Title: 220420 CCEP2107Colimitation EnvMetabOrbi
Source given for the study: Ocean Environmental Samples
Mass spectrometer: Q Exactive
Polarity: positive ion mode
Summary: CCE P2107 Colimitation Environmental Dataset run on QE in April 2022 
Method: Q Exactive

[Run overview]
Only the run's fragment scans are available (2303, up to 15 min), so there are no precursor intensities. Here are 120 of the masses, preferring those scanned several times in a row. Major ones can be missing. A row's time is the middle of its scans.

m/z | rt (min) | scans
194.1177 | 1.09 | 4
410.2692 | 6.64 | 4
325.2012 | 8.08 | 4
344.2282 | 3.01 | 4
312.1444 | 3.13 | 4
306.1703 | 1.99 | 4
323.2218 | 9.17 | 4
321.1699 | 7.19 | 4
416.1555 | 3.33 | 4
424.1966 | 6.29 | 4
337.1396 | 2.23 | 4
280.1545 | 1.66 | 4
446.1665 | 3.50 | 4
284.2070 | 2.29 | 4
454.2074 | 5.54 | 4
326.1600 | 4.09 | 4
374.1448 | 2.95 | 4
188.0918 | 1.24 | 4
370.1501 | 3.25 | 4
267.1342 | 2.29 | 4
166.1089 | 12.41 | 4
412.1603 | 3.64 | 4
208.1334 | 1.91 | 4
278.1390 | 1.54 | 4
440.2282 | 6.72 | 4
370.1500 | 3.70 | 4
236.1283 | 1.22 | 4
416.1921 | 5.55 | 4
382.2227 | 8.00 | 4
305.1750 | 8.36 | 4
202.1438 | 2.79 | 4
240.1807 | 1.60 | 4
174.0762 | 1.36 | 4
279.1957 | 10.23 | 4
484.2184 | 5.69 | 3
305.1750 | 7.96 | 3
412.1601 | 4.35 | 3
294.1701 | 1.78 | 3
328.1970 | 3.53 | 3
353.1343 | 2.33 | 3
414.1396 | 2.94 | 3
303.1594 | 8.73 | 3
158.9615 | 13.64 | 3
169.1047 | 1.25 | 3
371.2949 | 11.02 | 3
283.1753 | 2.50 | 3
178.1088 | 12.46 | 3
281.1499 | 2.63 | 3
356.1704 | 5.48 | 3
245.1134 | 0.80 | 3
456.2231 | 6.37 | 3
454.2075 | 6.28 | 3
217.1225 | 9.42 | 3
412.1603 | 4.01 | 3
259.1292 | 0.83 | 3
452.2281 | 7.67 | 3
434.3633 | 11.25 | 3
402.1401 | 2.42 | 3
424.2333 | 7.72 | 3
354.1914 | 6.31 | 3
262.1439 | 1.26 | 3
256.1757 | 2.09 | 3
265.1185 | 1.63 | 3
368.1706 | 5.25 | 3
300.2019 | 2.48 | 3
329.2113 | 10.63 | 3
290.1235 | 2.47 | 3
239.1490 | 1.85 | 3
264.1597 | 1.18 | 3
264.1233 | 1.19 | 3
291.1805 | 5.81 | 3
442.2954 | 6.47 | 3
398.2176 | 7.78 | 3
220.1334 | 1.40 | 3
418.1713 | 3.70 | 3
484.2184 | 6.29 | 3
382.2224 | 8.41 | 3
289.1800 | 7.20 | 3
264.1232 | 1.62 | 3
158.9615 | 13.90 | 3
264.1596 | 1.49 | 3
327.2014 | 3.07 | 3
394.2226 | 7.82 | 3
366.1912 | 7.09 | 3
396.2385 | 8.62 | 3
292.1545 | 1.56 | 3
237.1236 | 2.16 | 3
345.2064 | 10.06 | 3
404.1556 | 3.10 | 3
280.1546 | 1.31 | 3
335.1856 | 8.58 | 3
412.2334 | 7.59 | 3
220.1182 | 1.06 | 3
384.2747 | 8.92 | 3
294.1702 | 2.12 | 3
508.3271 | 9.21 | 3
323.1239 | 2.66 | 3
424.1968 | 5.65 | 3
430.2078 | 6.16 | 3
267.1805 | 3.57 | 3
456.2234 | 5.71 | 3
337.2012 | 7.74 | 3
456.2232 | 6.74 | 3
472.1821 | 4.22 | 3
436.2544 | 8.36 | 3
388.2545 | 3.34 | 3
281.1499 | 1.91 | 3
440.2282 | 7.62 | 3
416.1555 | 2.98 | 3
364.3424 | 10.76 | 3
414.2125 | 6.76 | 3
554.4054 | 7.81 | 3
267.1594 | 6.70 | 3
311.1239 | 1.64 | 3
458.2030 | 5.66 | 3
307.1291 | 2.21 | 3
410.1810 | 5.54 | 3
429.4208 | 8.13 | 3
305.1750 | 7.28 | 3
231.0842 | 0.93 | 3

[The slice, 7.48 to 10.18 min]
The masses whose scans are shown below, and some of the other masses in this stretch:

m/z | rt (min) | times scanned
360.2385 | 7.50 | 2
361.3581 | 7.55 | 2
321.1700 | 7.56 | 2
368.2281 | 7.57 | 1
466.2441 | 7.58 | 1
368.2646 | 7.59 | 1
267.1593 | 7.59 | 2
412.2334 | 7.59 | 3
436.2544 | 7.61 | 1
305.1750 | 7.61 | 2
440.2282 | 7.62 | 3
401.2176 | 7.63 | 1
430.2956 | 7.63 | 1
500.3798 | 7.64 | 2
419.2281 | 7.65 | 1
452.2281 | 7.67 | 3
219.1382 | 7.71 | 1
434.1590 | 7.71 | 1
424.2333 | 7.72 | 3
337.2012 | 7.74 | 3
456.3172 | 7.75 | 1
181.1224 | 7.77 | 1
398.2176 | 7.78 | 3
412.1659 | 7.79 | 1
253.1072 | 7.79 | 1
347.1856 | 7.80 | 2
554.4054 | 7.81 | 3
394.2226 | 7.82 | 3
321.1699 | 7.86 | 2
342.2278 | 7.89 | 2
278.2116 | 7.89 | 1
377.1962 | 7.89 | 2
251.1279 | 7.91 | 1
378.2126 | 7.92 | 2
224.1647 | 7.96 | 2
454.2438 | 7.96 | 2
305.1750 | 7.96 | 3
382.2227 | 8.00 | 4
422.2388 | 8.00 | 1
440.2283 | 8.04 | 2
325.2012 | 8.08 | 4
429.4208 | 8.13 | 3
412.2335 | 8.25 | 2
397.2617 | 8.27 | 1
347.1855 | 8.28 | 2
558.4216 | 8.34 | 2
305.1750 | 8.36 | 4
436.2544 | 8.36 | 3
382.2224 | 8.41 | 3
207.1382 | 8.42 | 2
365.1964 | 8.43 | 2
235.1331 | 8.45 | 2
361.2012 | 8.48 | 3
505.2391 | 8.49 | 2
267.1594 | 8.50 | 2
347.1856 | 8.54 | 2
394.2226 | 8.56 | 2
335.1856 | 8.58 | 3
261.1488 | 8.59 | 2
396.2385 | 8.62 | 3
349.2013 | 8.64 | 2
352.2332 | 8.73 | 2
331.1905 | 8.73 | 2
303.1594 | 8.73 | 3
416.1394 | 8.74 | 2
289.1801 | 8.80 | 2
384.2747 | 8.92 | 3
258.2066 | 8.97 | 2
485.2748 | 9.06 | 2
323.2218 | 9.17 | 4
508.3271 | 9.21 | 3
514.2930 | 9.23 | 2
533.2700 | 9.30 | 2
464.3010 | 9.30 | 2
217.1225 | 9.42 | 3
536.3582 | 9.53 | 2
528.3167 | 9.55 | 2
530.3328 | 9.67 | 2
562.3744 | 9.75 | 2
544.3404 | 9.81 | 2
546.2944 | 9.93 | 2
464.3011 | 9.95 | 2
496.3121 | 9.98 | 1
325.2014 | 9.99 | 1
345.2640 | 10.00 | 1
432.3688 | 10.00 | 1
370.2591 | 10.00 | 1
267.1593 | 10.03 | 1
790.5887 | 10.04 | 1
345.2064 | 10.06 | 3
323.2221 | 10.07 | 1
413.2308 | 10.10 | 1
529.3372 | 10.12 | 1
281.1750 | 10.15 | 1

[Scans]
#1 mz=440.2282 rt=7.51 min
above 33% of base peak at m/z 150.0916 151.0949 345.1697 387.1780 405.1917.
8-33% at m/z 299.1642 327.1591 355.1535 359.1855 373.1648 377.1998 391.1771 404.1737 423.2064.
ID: The ion is C22H34NO8+. Estimated probability 1.00.
Annotated peaks:
  405.1917 = C22H29O7+ loss of H2O + NH3
  373.1648 = C21H25O6+
  359.1855 = C21H27O5+
  355.1535 = C21H23O5+
  345.1697 = C20H25O5+
  327.1591 = C20H23O4+
  299.1642 = C19H23O3+
  150.0916 = C9H12NO+

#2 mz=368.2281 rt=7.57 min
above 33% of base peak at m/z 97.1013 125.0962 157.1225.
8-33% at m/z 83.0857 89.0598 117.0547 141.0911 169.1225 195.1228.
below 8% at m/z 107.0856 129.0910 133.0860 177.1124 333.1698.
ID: Likely formula C16H30O8 ([M+NH4]+, ion C16H34NO8+). Estimated probability 0.90.
Annotated peaks:
  195.1228 = C8H19O5+ loss of C8H15NO3
  169.1225 = C10H17O2+
  157.1225 = C9H17O2+
  141.0911 = C8H13O2+
  133.0860 = C6H13O3+
  129.0910 = C7H13O2+
  125.0962 = C8H13O+
  117.0547 = C5H9O3+
  107.0856 = C8H11+
  97.1013 = C7H13+
  89.0598 = C4H9O2+
  83.0857 = C6H11+

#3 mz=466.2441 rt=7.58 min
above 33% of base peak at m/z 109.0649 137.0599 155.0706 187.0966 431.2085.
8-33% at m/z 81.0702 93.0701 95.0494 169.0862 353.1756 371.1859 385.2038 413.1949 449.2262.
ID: Likely formula C24H32O8 ([M+NH4]+, ion C24H36NO8+). Estimated probability 0.95.
Annotated peaks:
  371.1859 = C22H27O5+
  353.1756 = C22H25O4+
  187.0966 = C9H15O4+
  169.0862 = C9H13O3+
  155.0706 = C8H11O3+
  137.0599 = C8H9O2+
  109.0649 = C7H9O+
  95.0494 = C6H7O+
  93.0701 = C7H9+
  81.0702 = C6H9+

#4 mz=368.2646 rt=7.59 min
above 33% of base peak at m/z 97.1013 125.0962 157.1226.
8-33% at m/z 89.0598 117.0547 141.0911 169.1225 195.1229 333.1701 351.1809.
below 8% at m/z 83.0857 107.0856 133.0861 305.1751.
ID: Likely formula C17H34O7 ([M+NH4]+, ion C17H38NO7+). Estimated probability 0.96.
Annotated peaks:
  195.1229 = C8H19O5+ loss of C9H19NO2
  169.1225 = C10H17O2+
  157.1226 = C9H17O2+
  141.0911 = C8H13O2+
  133.0861 = C6H13O3+
  125.0962 = C8H13O+
  117.0547 = C5H9O3+
  107.0856 = C8H11+
  97.1013 = C7H13+
  89.0598 = C4H9O2+
  83.0857 = C6H11+

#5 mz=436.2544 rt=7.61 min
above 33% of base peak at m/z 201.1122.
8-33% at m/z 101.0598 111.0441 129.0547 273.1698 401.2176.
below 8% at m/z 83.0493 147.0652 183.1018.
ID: The ion is C20H38NO9+. Estimated probability 1.00. Likely class: Hydroxy acids and derivatives.
Annotated peaks:
  401.2176 = C20H33O8+ loss of H2O + NH3
  273.1698 = C14H25O5+ loss of C6H13NO4
  201.1122 = C10H17O4+
  147.0652 = C6H11O4+
  129.0547 = C6H9O3+
  111.0441 = C6H7O2+
  101.0598 = C5H9O2+

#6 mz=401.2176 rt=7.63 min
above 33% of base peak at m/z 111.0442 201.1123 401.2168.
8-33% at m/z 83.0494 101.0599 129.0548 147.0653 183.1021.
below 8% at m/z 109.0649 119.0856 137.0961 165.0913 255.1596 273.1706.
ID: The ion is C20H33O8+. Estimated probability 0.99.
Annotated peaks:
  401.2168 = C20H33O8+ precursor
  273.1706 = C14H25O5+ loss of C6H8O3
  255.1596 = C14H23O4+ loss of C6H10O4
  201.1123 = C10H17O4+
  183.1021 = C10H15O3+
  165.0913 = C10H13O2+
  147.0653 = C6H11O4+
  137.0961 = C9H13O+
  129.0548 = C6H9O3+
  119.0856 = C9H11+
  111.0442 = C6H7O2+
  109.0649 = C7H9O+
  101.0599 = C5H9O2+
  83.0494 = C5H7O+

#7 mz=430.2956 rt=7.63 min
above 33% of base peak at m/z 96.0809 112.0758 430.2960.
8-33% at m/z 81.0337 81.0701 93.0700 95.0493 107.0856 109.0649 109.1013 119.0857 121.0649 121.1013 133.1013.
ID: The ion is C26H40NO4+. Estimated probability 1.00.
Annotated peaks:
  430.2960 = C26H40NO4+ precursor
  133.1013 = C10H13+
  121.1013 = C9H13+
  121.0649 = C8H9O+
  119.0857 = C9H11+
  112.0758 = C6H10NO+
  109.1013 = C8H13+
  109.0649 = C7H9O+
  107.0856 = C8H11+
  96.0809 = C6H10N+
  95.0493 = C6H7O+
  93.0700 = C7H9+
  81.0701 = C6H9+
  81.0337 = C5H5O+

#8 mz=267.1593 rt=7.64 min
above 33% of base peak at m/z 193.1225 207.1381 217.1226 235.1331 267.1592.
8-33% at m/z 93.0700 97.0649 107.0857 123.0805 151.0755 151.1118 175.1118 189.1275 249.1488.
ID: The ion is C15H23O4+. Estimated probability 1.00.
Annotated peaks:
  267.1592 = C15H23O4+ precursor
  249.1488 = C15H21O3+ loss of H2O
  235.1331 = C14H19O3+ loss of CH4O
  217.1226 = C14H17O2+
  207.1381 = C13H19O2+ loss of C2H4O2
  193.1225 = C12H17O2+ loss of C3H6O2
  189.1275 = C13H17O+ loss of C2H6O3
  175.1118 = C12H15O+ loss of C3H8O3
  151.1118 = C10H15O+ loss of C5H8O3
  151.0755 = C9H11O2+ loss of C6H12O2
  123.0805 = C8H11O+ loss of C7H12O3
  107.0857 = C8H11+ loss of C7H12O4
  97.0649 = C6H9O+ loss of C9H14O3
  93.0700 = C7H9+ loss of C8H14O4

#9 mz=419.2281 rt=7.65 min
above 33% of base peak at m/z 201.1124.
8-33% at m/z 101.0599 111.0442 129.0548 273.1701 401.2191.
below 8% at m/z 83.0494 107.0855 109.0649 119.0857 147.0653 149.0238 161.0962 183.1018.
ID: Likely (AA-BD)2 linear, O=C(O)CCCCC(=O)OCCCCOC(=O)CCCCC(=O)OCCCCO or a close isomer (C20H34O9, [M+H]+). Estimated probability 0.71.
Annotated peaks:
  273.1701 = C14H25O5+ loss of C6H10O4
  201.1124 = C10H17O4+
  147.0653 = C6H11O4+
  129.0548 = C6H9O3+
  111.0442 = C6H7O2+
  101.0599 = C5H9O2+
  83.0494 = C5H7O+
Ranked candidates for C20H34O9 [M+H]+:
  0.18 (AA-BD)2 linear, O=C(O)CCCCC(=O)OCCCCOC(=O)CCCCC(=O)OCCCCO
  0.82 other

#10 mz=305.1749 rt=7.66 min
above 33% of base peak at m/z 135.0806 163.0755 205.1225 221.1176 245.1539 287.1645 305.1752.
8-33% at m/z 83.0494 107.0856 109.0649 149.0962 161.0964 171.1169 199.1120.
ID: The ion is C18H25O4+. Estimated probability 1.00.
Annotated peaks:
  305.1752 = C18H25O4+ precursor
  287.1645 = C18H23O3+ loss of H2O
  245.1539 = C16H21O2+ loss of C2H4O2
  221.1176 = C13H17O3+ loss of C5H8O
  205.1225 = C13H17O2+ loss of C5H8O2
  199.1120 = C14H15O+ loss of C4H10O3
  171.1169 = C13H15+ loss of C5H10O4
  163.0755 = C10H11O2+ loss of C8H14O2
  161.0964 = C11H13O+ loss of C7H12O3
  149.0962 = C10H13O+ loss of C8H12O3
  135.0806 = C9H11O+ loss of C9H14O3
  109.0649 = C7H9O+ loss of C11H16O3
  107.0856 = C8H11+ loss of C10H14O4
  83.0494 = C5H7O+

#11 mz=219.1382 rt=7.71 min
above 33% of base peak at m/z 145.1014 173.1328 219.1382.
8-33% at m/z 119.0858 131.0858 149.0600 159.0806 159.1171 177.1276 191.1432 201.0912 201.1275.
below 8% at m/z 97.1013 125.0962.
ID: The ion is C14H19O2+. Estimated probability 1.00.
Annotated peaks:
  219.1382 = C14H19O2+ precursor
  201.1275 = C14H17O+ loss of H2O
  191.1432 = C13H19O+ loss of CO
  177.1276 = C12H17O+ loss of C2H2O
  173.1328 = C13H17+ loss of CH2O2
  159.1171 = C12H15+ loss of C2H4O2
  159.0806 = C11H11O+ loss of C3H8O
  149.0600 = C9H9O2+ loss of C5H10
  131.0858 = C10H11+ loss of C4H8O2
  125.0962 = C8H13O+ loss of C6H6O
  119.0858 = C9H11+ loss of C5H8O2
  97.1013 = C7H13+ loss of C7H6O2

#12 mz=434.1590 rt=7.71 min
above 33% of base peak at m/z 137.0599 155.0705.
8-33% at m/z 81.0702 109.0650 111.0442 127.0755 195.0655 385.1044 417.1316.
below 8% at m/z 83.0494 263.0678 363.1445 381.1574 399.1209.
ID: Likely formula C19H25ClO8 ([M+NH4]+, ion C19H29ClNO8+). Estimated probability 0.90.
Annotated peaks:
  417.1316 = C19H26ClO8+ loss of NH3
  399.1209 = C19H24ClO7+ loss of H2O + NH3
  385.1044 = C18H22ClO7+
  263.0678 = C11H16ClO5+ loss of C8H13NO3
  195.0655 = C10H11O4+
  155.0705 = C8H11O3+
  137.0599 = C8H9O2+
  127.0755 = C7H11O2+
  111.0442 = C6H7O2+
  109.0650 = C7H9O+
  83.0494 = C5H7O+
  81.0702 = C6H9+

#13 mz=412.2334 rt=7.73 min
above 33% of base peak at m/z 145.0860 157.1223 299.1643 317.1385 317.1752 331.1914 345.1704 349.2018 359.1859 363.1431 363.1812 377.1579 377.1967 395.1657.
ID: Likely formula C21H30O7 ([M+NH4]+, ion C21H34NO7+). Estimated probability 0.98.
Annotated peaks:
  377.1967 = C21H29O6+ loss of H2O + NH3
  363.1812 = C20H27O6+
  359.1859 = C21H27O5+ loss of 2 H2O + NH3
  349.2018 = C20H29O5+ loss of CH5NO2
  345.1704 = C20H25O5+
  331.1914 = C20H27O4+
  317.1752 = C19H25O4+
  317.1385 = C18H21O5+
  299.1643 = C19H23O3+
  157.1223 = C9H17O2+

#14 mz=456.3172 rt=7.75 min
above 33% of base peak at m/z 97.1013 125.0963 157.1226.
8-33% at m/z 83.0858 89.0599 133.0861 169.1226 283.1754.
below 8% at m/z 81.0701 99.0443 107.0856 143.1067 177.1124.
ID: Likely formula C21H42O9 ([M+NH4]+, ion C21H46NO9+). Estimated probability 0.99.
Annotated peaks:
  283.1754 = C12H27O7+ loss of C9H19NO2
  177.1124 = C8H17O4+
  169.1226 = C10H17O2+
  157.1226 = C9H17O2+
  133.0861 = C6H13O3+
  125.0963 = C8H13O+
  107.0856 = C8H11+
  97.1013 = C7H13+
  89.0599 = C4H9O2+
  83.0858 = C6H11+

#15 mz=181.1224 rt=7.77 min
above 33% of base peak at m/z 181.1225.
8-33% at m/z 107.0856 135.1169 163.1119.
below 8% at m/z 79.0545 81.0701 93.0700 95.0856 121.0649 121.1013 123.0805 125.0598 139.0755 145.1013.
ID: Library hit: Dihydroactinidiolide; C11H16O2; [M+H]+; O=C1C=C2C(C)(C)CCCC2(C)O1.
Annotated peaks:
  181.1225 = C11H17O2+ precursor
  163.1119 = C11H15O+ loss of H2O
  139.0755 = C8H11O2+ loss of C3H6
  135.1169 = C10H15+ loss of CH2O2
  125.0598 = C7H9O2+ loss of C4H8
  123.0805 = C8H11O+ loss of C3H6O
  121.1013 = C9H13+ loss of C2H4O2
  121.0649 = C8H9O+ loss of C3H8O
  107.0856 = C8H11+ loss of C3H6O2
  95.0856 = C7H11+ loss of C4H6O2
  93.0700 = C7H9+ loss of C4H8O2
  81.0701 = C6H9+ loss of C5H8O2
  79.0545 = C6H7+ loss of C5H10O2

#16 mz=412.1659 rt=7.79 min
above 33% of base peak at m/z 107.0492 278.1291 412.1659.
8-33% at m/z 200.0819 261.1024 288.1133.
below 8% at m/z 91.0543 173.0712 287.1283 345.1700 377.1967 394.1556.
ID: [M+H]+ of Coelenteramide (C25H21N3O3); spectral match. OC(Cc1ccc(O)cc1)=Nc1ncc(-c2ccc(O)cc2)nc1Cc1ccccc1. Belongs to Benzenoids > Benzene and substituted derivatives.
Annotated peaks:
  412.1659 = C25H22N3O3+ precursor
  394.1556 = C25H20N3O2+ loss of H2O
  288.1133 = C18H14N3O+ loss of C7H8O2
  278.1291 = C17H16N3O+ loss of C8H6O2
  261.1024 = C17H13N2O+ (piece *c1ncc(-c2ccc(O)cc2)nc1Cc1ccccc1)
  200.0819 = C11H10N3O+
  107.0492 = C7H7O+ hydroxybenzyl
  91.0543 = C7H7+ benzyl/tropylium

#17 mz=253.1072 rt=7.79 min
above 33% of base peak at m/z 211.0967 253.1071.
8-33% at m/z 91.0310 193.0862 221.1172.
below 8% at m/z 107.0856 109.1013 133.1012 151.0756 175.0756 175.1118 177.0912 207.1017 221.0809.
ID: The ion is C13H17O5+. Estimated probability 1.00.
Annotated peaks:
  253.1071 = C13H17O5+ precursor
  221.0809 = C12H13O4+ loss of CH4O
  211.0967 = C11H15O4+ loss of C2H2O
  207.1017 = C12H15O3+ loss of CH2O2
  193.0862 = C11H13O3+ loss of C2H4O2
  177.0912 = C11H13O2+ loss of C2H4O3
  175.0756 = C11H11O2+ loss of C2H6O3
  151.0756 = C9H11O2+ loss of C4H6O3
  109.1013 = C8H13+ loss of C5H4O5
  107.0856 = C8H11+ loss of C5H6O5

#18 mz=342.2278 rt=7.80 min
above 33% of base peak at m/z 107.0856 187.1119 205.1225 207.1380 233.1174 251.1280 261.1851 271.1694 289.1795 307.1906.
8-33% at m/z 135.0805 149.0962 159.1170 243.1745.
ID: Likely formula C18H28O5 ([M+NH4]+, ion C18H32NO5+). Estimated probability 0.99.
Annotated peaks:
  307.1906 = C18H27O4+ loss of H2O + NH3
  289.1795 = C18H25O3+ loss of 2 H2O + NH3
  271.1694 = C18H23O2+
  261.1851 = C17H25O2+
  243.1745 = C17H23O+
  207.1380 = C13H19O2+ loss of C5H13NO3
  187.1119 = C13H15O+
  159.1170 = C12H15+
  149.0962 = C10H13O+ loss of C8H19NO4
  135.0805 = C9H11O+
  107.0856 = C8H11+

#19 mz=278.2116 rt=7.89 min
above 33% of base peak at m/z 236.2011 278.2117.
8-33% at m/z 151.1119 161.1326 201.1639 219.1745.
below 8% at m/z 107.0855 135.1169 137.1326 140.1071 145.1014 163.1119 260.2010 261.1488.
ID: Likely formula C17H27NO2 ([M+H]+, ion C17H28NO2+). Estimated probability 0.90.
Annotated peaks:
  278.2117 = C17H28NO2+ precursor
  260.2010 = C17H26NO+ loss of H2O
  236.2011 = C15H26NO+ loss of C2H2O
  219.1745 = C15H23O+ loss of C2H5NO
  201.1639 = C15H21+ loss of C2H7NO2
  163.1119 = C11H15O+ loss of C6H13NO
  161.1326 = C12H17+ loss of C5H11NO2
  151.1119 = C10H15O+ loss of C7H13NO
  140.1071 = C8H14NO+ loss of C9H14O
  137.1326 = C10H17+ loss of C7H11NO2
  135.1169 = C10H15+ loss of C7H13NO2
  107.0855 = C8H11+ loss of C9H17NO2

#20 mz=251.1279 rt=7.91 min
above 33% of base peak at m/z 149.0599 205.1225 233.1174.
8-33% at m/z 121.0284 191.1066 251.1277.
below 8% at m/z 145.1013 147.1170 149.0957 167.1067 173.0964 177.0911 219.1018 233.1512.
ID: Likely formula C14H18O4 ([M+H]+, ion C14H19O4+). Estimated probability 0.97. Likely class: Organooxygen compounds.
Annotated peaks:
  251.1277 = C14H19O4+ precursor
  233.1174 = C14H17O3+ loss of H2O
  219.1018 = C13H15O3+ loss of CH4O
  205.1225 = C13H17O2+ loss of CH2O2
  191.1066 = C12H15O2+ loss of C2H4O2
  177.0911 = C11H13O2+ loss of C3H6O2
  173.0964 = C12H13O+ loss of C2H6O3
  167.1067 = C10H15O2+ loss of C4H4O2
  149.0957 = C10H13O+ loss of C4H6O3
  149.0599 = C9H9O2+ loss of C5H10O2
  147.1170 = C11H15+ loss of C3H4O4
  121.0284 = C7H5O2+ loss of C7H14O2
Ranked candidates for C14H18O4 [M+H]+:
  0.22 5-(4-ethoxyphenyl)-3-methyl-5-oxopentanoic acid, CCOc1ccc(C(=O)CC(C)CC(=O)O)cc1
  0.17 6-(4-ethoxyphenyl)-6-oxohexanoic acid, CCOc1ccc(C(=O)CCCCC(=O)O)cc1
  0.61 other

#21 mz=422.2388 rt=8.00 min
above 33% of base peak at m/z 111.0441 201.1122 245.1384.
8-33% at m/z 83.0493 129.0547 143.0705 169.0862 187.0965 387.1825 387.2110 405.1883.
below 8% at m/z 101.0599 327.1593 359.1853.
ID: Likely formula C19H32O9 ([M+NH4]+, ion C19H36NO9+). Estimated probability 0.97.
Annotated peaks:
  245.1384 = C12H21O5+ loss of C7H15NO4
  201.1122 = C10H17O4+
  187.0965 = C9H15O4+
  169.0862 = C9H13O3+
  143.0705 = C7H11O3+
  129.0547 = C6H9O3+
  111.0441 = C6H7O2+
  101.0599 = C5H9O2+
  83.0493 = C5H7O+

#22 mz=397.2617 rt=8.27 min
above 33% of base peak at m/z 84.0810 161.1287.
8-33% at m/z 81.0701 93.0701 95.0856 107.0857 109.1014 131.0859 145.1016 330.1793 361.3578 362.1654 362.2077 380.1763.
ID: Small ions: 161.1287 C7H17N2O2+, 131.0859 C10H11+, 109.1014 C8H13+, 107.0857 C8H11+, 95.0856 C7H11+, 93.0701 C7H9+, 84.0810 C5H10N+, 81.0701 C6H9+. Possible markers: 84.0810 (lysine or pipecolate immonium).

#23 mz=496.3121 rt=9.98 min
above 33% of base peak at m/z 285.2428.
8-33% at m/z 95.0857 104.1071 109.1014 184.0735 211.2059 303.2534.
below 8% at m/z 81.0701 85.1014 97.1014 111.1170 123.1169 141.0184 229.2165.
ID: Small ions: 123.1169 C9H15+, 109.1014 C8H13+, 104.1071 C5H14NO+, 97.1014 C7H13+, 95.0857 C7H11+, 85.1014 C6H13+, 81.0701 C6H9+.

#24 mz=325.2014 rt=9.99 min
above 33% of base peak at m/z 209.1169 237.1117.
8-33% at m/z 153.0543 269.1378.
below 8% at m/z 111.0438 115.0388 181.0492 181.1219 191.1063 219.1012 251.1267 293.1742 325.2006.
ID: Likely formula C18H28O5 ([M+H]+, ion C18H29O5+). Estimated probability 0.84.
Annotated peaks:
  325.2006 = C18H29O5+ precursor
  293.1742 = C17H25O4+ loss of CH4O
  269.1378 = C14H21O5+ loss of C4H8
  237.1117 = C13H17O4+ loss of C5H12O
  209.1169 = C12H17O3+ loss of C6H12O2
  191.1063 = C12H15O2+ loss of C6H14O3
  181.0492 = C9H9O4+ loss of C9H20O
  153.0543 = C8H9O3+ loss of C10H20O2
  111.0438 = C6H7O2+

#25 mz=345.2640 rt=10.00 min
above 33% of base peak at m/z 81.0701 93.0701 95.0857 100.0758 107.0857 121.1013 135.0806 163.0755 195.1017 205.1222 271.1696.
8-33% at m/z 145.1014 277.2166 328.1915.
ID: Likely formula C19H36O5 ([M+H]+, ion C19H37O5+). Estimated probability 0.82.
Annotated peaks:
  277.2166 = C18H29O2+
  163.0755 = C10H11O2+
  135.0806 = C9H11O+
  121.1013 = C9H13+
  107.0857 = C8H11+
  95.0857 = C7H11+
  93.0701 = C7H9+
  81.0701 = C6H9+

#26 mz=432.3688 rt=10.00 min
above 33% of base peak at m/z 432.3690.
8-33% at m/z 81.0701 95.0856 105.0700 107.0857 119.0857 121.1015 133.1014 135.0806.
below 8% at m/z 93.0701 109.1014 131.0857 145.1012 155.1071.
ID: Ion formula probably C24H50NO5+. Estimated probability 0.56.
Annotated peaks:
  432.3690 = C24H50NO5+ precursor
  155.1071 = C9H15O2+
  135.0806 = C9H11O+
  133.1014 = C10H13+
  131.0857 = C10H11+
  121.1015 = C9H13+
  119.0857 = C9H11+
  109.1014 = C8H13+
  107.0857 = C8H11+
  105.0700 = C8H9+
  95.0856 = C7H11+
  93.0701 = C7H9+
  81.0701 = C6H9+

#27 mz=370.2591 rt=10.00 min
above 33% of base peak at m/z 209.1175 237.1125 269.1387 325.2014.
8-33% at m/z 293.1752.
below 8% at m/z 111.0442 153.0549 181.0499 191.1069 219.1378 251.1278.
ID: Ion formula probably C20H36NO5+. Estimated probability 0.58.
Annotated peaks:
  325.2014 = C18H29O5+ loss of C2H7N
  293.1752 = C17H25O4+
  269.1387 = C14H21O5+ loss of C6H15N
  209.1175 = C12H17O3+ loss of C8H19NO2

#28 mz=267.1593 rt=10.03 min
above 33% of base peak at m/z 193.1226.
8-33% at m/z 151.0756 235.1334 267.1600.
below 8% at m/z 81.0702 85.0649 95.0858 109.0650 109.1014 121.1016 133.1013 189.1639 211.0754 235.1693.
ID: Likely formula C15H22O4 ([M+H]+, ion C15H23O4+). Estimated probability 0.94.
Annotated peaks:
  267.1600 = C15H23O4+ precursor
  235.1334 = C14H19O3+ loss of CH4O
  193.1226 = C12H17O2+ loss of C3H6O2
  151.0756 = C9H11O2+ loss of C6H12O2
  109.0650 = C7H9O+ loss of C8H14O3

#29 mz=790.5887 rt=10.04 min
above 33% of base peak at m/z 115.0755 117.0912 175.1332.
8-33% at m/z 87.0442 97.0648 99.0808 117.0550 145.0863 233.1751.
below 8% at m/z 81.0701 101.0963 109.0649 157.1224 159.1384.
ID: Likely CC(O)COC(C)COC(C)COC(C)COC(C)COC(C)COC(C)COC(C)COC(C)COC(C)COC(C)COC(C)COC(C)CO (C39H80O14, [M+NH4]+). Estimated probability 0.74. Likely class: Organooxygen compounds.
Annotated peaks:
  233.1751 = C12H25O4+
  175.1332 = C9H19O3+
  157.1224 = C9H17O2+
  117.0912 = C6H13O2+
  117.0550 = C5H9O3+
  115.0755 = C6H11O2+
  101.0963 = C6H13O+
  99.0808 = C6H11O+
  97.0648 = C6H9O+
  87.0442 = C4H7O2+
  81.0701 = C6H9+
Ranked candidates for C39H80O14 [M+NH4]+:
  0.74 CC(O)COC(C)COC(C)COC(C)COC(C)COC(C)COC(C)COC(C)COC(C)COC(C)COC(C)COC(C)COC(C)CO
  0.26 other

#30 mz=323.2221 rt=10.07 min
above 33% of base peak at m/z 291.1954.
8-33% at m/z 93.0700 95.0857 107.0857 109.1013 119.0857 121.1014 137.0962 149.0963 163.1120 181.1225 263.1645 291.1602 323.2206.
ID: Tentatively the lipid FA 18:4;O2 methyl ester (C19H30O4, [M+H]+). Estimated probability 0.55.
Annotated peaks:
  323.2206 = C19H31O4+ precursor
  291.1954 = C18H27O3+ loss of CH4O
  263.1645 = C16H23O3+ loss of C3H8O
  181.1225 = C11H17O2+ loss of C8H14O2
  163.1120 = C11H15O+ loss of C8H16O3
  149.0963 = C10H13O+ loss of C9H18O3
  137.0962 = C9H13O+ loss of C10H18O3
  121.1014 = C9H13+
  119.0857 = C9H11+
  109.1013 = C8H13+
  107.0857 = C8H11+
  95.0857 = C7H11+
  93.0700 = C7H9+

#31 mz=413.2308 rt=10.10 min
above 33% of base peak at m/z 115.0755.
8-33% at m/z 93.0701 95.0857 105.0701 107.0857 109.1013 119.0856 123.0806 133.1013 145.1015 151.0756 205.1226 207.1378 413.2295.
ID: Ion formula probably C23H34NaO5+. This ion alone may not settle the call. Estimated probability 0.78.
Annotated peaks:
  413.2295 = C23H34NaO5+ precursor
  207.1378 = C13H19O2+
  205.1226 = C13H17O2+
  151.0756 = C9H11O2+
  133.1013 = C10H13+
  123.0806 = C8H11O+
  119.0856 = C9H11+
  115.0755 = C6H11O2+
  109.1013 = C8H13+
  107.0857 = C8H11+
  105.0701 = C8H9+
  95.0857 = C7H11+
  93.0701 = C7H9+

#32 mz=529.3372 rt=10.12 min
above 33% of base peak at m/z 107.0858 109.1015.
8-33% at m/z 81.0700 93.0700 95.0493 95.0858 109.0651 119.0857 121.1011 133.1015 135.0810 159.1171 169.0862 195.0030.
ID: Ion formula probably C28H49O9+. Estimated probability 0.51.
Annotated peaks:
  169.0862 = C9H13O3+
  159.1171 = C12H15+
  135.0810 = C9H11O+
  133.1015 = C10H13+
  121.1011 = C9H13+
  119.0857 = C9H11+
  109.1015 = C8H13+
  109.0651 = C7H9O+
  107.0858 = C8H11+
  95.0858 = C7H11+
  95.0493 = C6H7O+
  93.0700 = C7H9+
  81.0700 = C6H9+

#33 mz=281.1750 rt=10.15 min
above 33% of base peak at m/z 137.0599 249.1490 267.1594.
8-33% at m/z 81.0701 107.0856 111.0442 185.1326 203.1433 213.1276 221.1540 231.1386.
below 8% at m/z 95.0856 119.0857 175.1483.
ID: Likely formula C16H24O4 ([M+H]+, ion C16H25O4+). Estimated probability 0.86.
Annotated peaks:
  267.1594 = C15H23O4+ loss of CH2
  249.1490 = C15H21O3+ loss of CH4O
  231.1386 = C15H19O2+
  221.1540 = C14H21O2+ loss of C2H4O2
  213.1276 = C15H17O+
  203.1433 = C14H19O+ loss of C2H6O3
  185.1326 = C14H17+
  175.1483 = C13H19+ loss of C3H6O4
  137.0599 = C8H9O2+ loss of C8H16O2
  119.0857 = C9H11+ loss of C7H14O4
  111.0442 = C6H7O2+ loss of C10H18O2
  107.0856 = C8H11+ loss of C8H14O4
  95.0856 = C7H11+ loss of C9H14O4
  81.0701 = C6H9+

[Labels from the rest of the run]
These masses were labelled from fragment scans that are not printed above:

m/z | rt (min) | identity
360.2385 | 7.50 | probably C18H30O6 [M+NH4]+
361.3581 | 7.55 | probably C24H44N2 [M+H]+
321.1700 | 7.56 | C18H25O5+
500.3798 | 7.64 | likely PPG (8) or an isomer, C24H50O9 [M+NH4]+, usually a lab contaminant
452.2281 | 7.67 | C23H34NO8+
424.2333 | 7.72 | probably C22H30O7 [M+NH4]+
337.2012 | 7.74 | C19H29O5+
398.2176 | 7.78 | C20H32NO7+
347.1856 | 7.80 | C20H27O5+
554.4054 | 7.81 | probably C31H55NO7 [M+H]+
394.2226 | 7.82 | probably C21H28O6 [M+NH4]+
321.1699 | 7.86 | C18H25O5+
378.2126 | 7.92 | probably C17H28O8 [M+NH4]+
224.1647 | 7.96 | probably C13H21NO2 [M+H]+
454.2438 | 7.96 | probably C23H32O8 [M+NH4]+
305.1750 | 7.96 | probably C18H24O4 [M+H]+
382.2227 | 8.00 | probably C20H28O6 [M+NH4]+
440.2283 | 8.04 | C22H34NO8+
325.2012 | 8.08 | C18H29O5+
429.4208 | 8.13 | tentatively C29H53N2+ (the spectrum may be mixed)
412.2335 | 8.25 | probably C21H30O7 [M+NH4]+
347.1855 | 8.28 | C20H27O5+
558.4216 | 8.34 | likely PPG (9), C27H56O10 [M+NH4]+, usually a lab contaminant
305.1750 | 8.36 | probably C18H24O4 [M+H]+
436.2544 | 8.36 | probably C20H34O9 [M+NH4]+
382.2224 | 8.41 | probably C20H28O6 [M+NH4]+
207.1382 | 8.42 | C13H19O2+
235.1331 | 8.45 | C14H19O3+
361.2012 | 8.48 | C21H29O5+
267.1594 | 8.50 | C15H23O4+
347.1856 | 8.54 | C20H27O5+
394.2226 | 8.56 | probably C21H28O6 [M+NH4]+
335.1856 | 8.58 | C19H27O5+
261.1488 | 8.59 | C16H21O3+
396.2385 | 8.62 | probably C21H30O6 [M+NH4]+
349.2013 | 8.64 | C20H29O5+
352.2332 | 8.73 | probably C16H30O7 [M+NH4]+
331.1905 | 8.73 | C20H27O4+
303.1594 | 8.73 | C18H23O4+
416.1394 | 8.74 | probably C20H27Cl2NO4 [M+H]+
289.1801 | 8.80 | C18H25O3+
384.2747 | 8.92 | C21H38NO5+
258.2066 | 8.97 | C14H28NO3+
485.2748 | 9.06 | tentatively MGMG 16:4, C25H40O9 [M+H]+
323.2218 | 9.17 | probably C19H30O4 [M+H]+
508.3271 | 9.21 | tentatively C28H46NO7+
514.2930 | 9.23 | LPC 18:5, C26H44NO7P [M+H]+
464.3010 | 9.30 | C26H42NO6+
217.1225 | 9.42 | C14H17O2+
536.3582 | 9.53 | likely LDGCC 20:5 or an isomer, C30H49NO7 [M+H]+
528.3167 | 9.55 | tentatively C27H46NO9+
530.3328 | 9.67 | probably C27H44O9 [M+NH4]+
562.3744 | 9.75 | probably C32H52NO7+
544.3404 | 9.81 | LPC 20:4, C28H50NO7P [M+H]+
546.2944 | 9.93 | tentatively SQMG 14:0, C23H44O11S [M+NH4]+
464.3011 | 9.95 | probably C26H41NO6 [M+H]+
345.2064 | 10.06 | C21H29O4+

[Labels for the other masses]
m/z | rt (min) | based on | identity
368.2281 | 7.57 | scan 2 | probably C16H30O8 [M+NH4]+
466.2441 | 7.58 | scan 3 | probably C24H32O8 [M+NH4]+
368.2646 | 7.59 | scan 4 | probably C17H34O7 [M+NH4]+
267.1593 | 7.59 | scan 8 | C15H23O4+
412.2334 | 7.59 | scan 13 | probably C21H30O7 [M+NH4]+
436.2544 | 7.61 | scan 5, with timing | probably [M+NH4]+ of the molecule that gives 419.2281 (likely (AA-BD)2 linear or an isomer), usually a lab contaminant
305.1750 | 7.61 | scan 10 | C18H25O4+
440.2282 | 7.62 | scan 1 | C22H34NO8+
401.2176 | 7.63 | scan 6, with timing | probably [M+H-H2O]+ of the molecule that gives 419.2281 (likely (AA-BD)2 linear or an isomer), usually a lab contaminant
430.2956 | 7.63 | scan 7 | C26H40NO4+
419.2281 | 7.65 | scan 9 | likely (AA-BD)2 linear or an isomer, C20H34O9 [M+H]+, usually a lab contaminant
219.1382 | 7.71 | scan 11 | C14H19O2+
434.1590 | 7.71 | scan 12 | probably C19H25ClO8 [M+NH4]+
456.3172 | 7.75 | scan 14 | probably C21H42O9 [M+NH4]+
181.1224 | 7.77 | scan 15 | putatively Dihydroactinidiolide, C11H16O2 [M+H]+
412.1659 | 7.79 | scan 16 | putatively Coelenteramide, C25H21N3O3 [M+H]+
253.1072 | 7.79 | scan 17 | C13H17O5+
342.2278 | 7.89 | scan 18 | probably C18H28O5 [M+NH4]+
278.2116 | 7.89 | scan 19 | probably C17H27NO2 [M+H]+
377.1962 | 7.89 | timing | probably [M+H]+ of the molecule that gives 394.2226 (C21H28O6)
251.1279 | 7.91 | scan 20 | probably C14H18O4 [M+H]+
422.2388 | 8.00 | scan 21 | probably C19H32O9 [M+NH4]+
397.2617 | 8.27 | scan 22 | unassigned
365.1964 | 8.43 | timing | probably [M+H]+ of the molecule that gives 382.2224 (C20H28O6)
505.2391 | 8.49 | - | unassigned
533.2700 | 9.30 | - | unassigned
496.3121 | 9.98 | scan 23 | unassigned
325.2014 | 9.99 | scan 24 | probably C18H28O5 [M+H]+
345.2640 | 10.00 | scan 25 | probably C19H36O5 [M+H]+
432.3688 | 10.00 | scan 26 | tentatively C24H50NO5+
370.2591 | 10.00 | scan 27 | tentatively C20H36NO5+
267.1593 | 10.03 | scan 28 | probably C15H22O4 [M+H]+
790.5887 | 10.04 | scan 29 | likely CC(O)COC(C)COC(C)COC(C)COC(C)COC(C)COC(C)COC(C)COC(C)COC(C)COC(C)COC(C)COC(C)CO, C39H80O14 [M+NH4]+, usually a lab contaminant
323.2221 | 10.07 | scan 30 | tentatively FA 18:4;O2 methyl ester, C19H30O4 [M+H]+
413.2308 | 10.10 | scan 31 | tentatively C23H34NaO5+
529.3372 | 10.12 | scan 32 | tentatively C28H49O9+
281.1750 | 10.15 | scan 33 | probably C16H24O4 [M+H]+

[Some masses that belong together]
- At 7.65 min, 3 masses probably come from one molecule, likely (AA-BD)2 linear or an isomer (C20H34O9), usually a lab contaminant: 419.2281 [M+H]+, 436.2544 [M+NH4]+ and 401.2176 [M+H-H2O]+.
- At 7.82 min, 2 masses probably come from one molecule, C21H28O6: 394.2226 [M+NH4]+ and 377.1962 [M+H]+.
- At 8.41 min, 2 masses probably come from one molecule, C20H28O6: 382.2224 [M+NH4]+ and 365.1964 [M+H]+.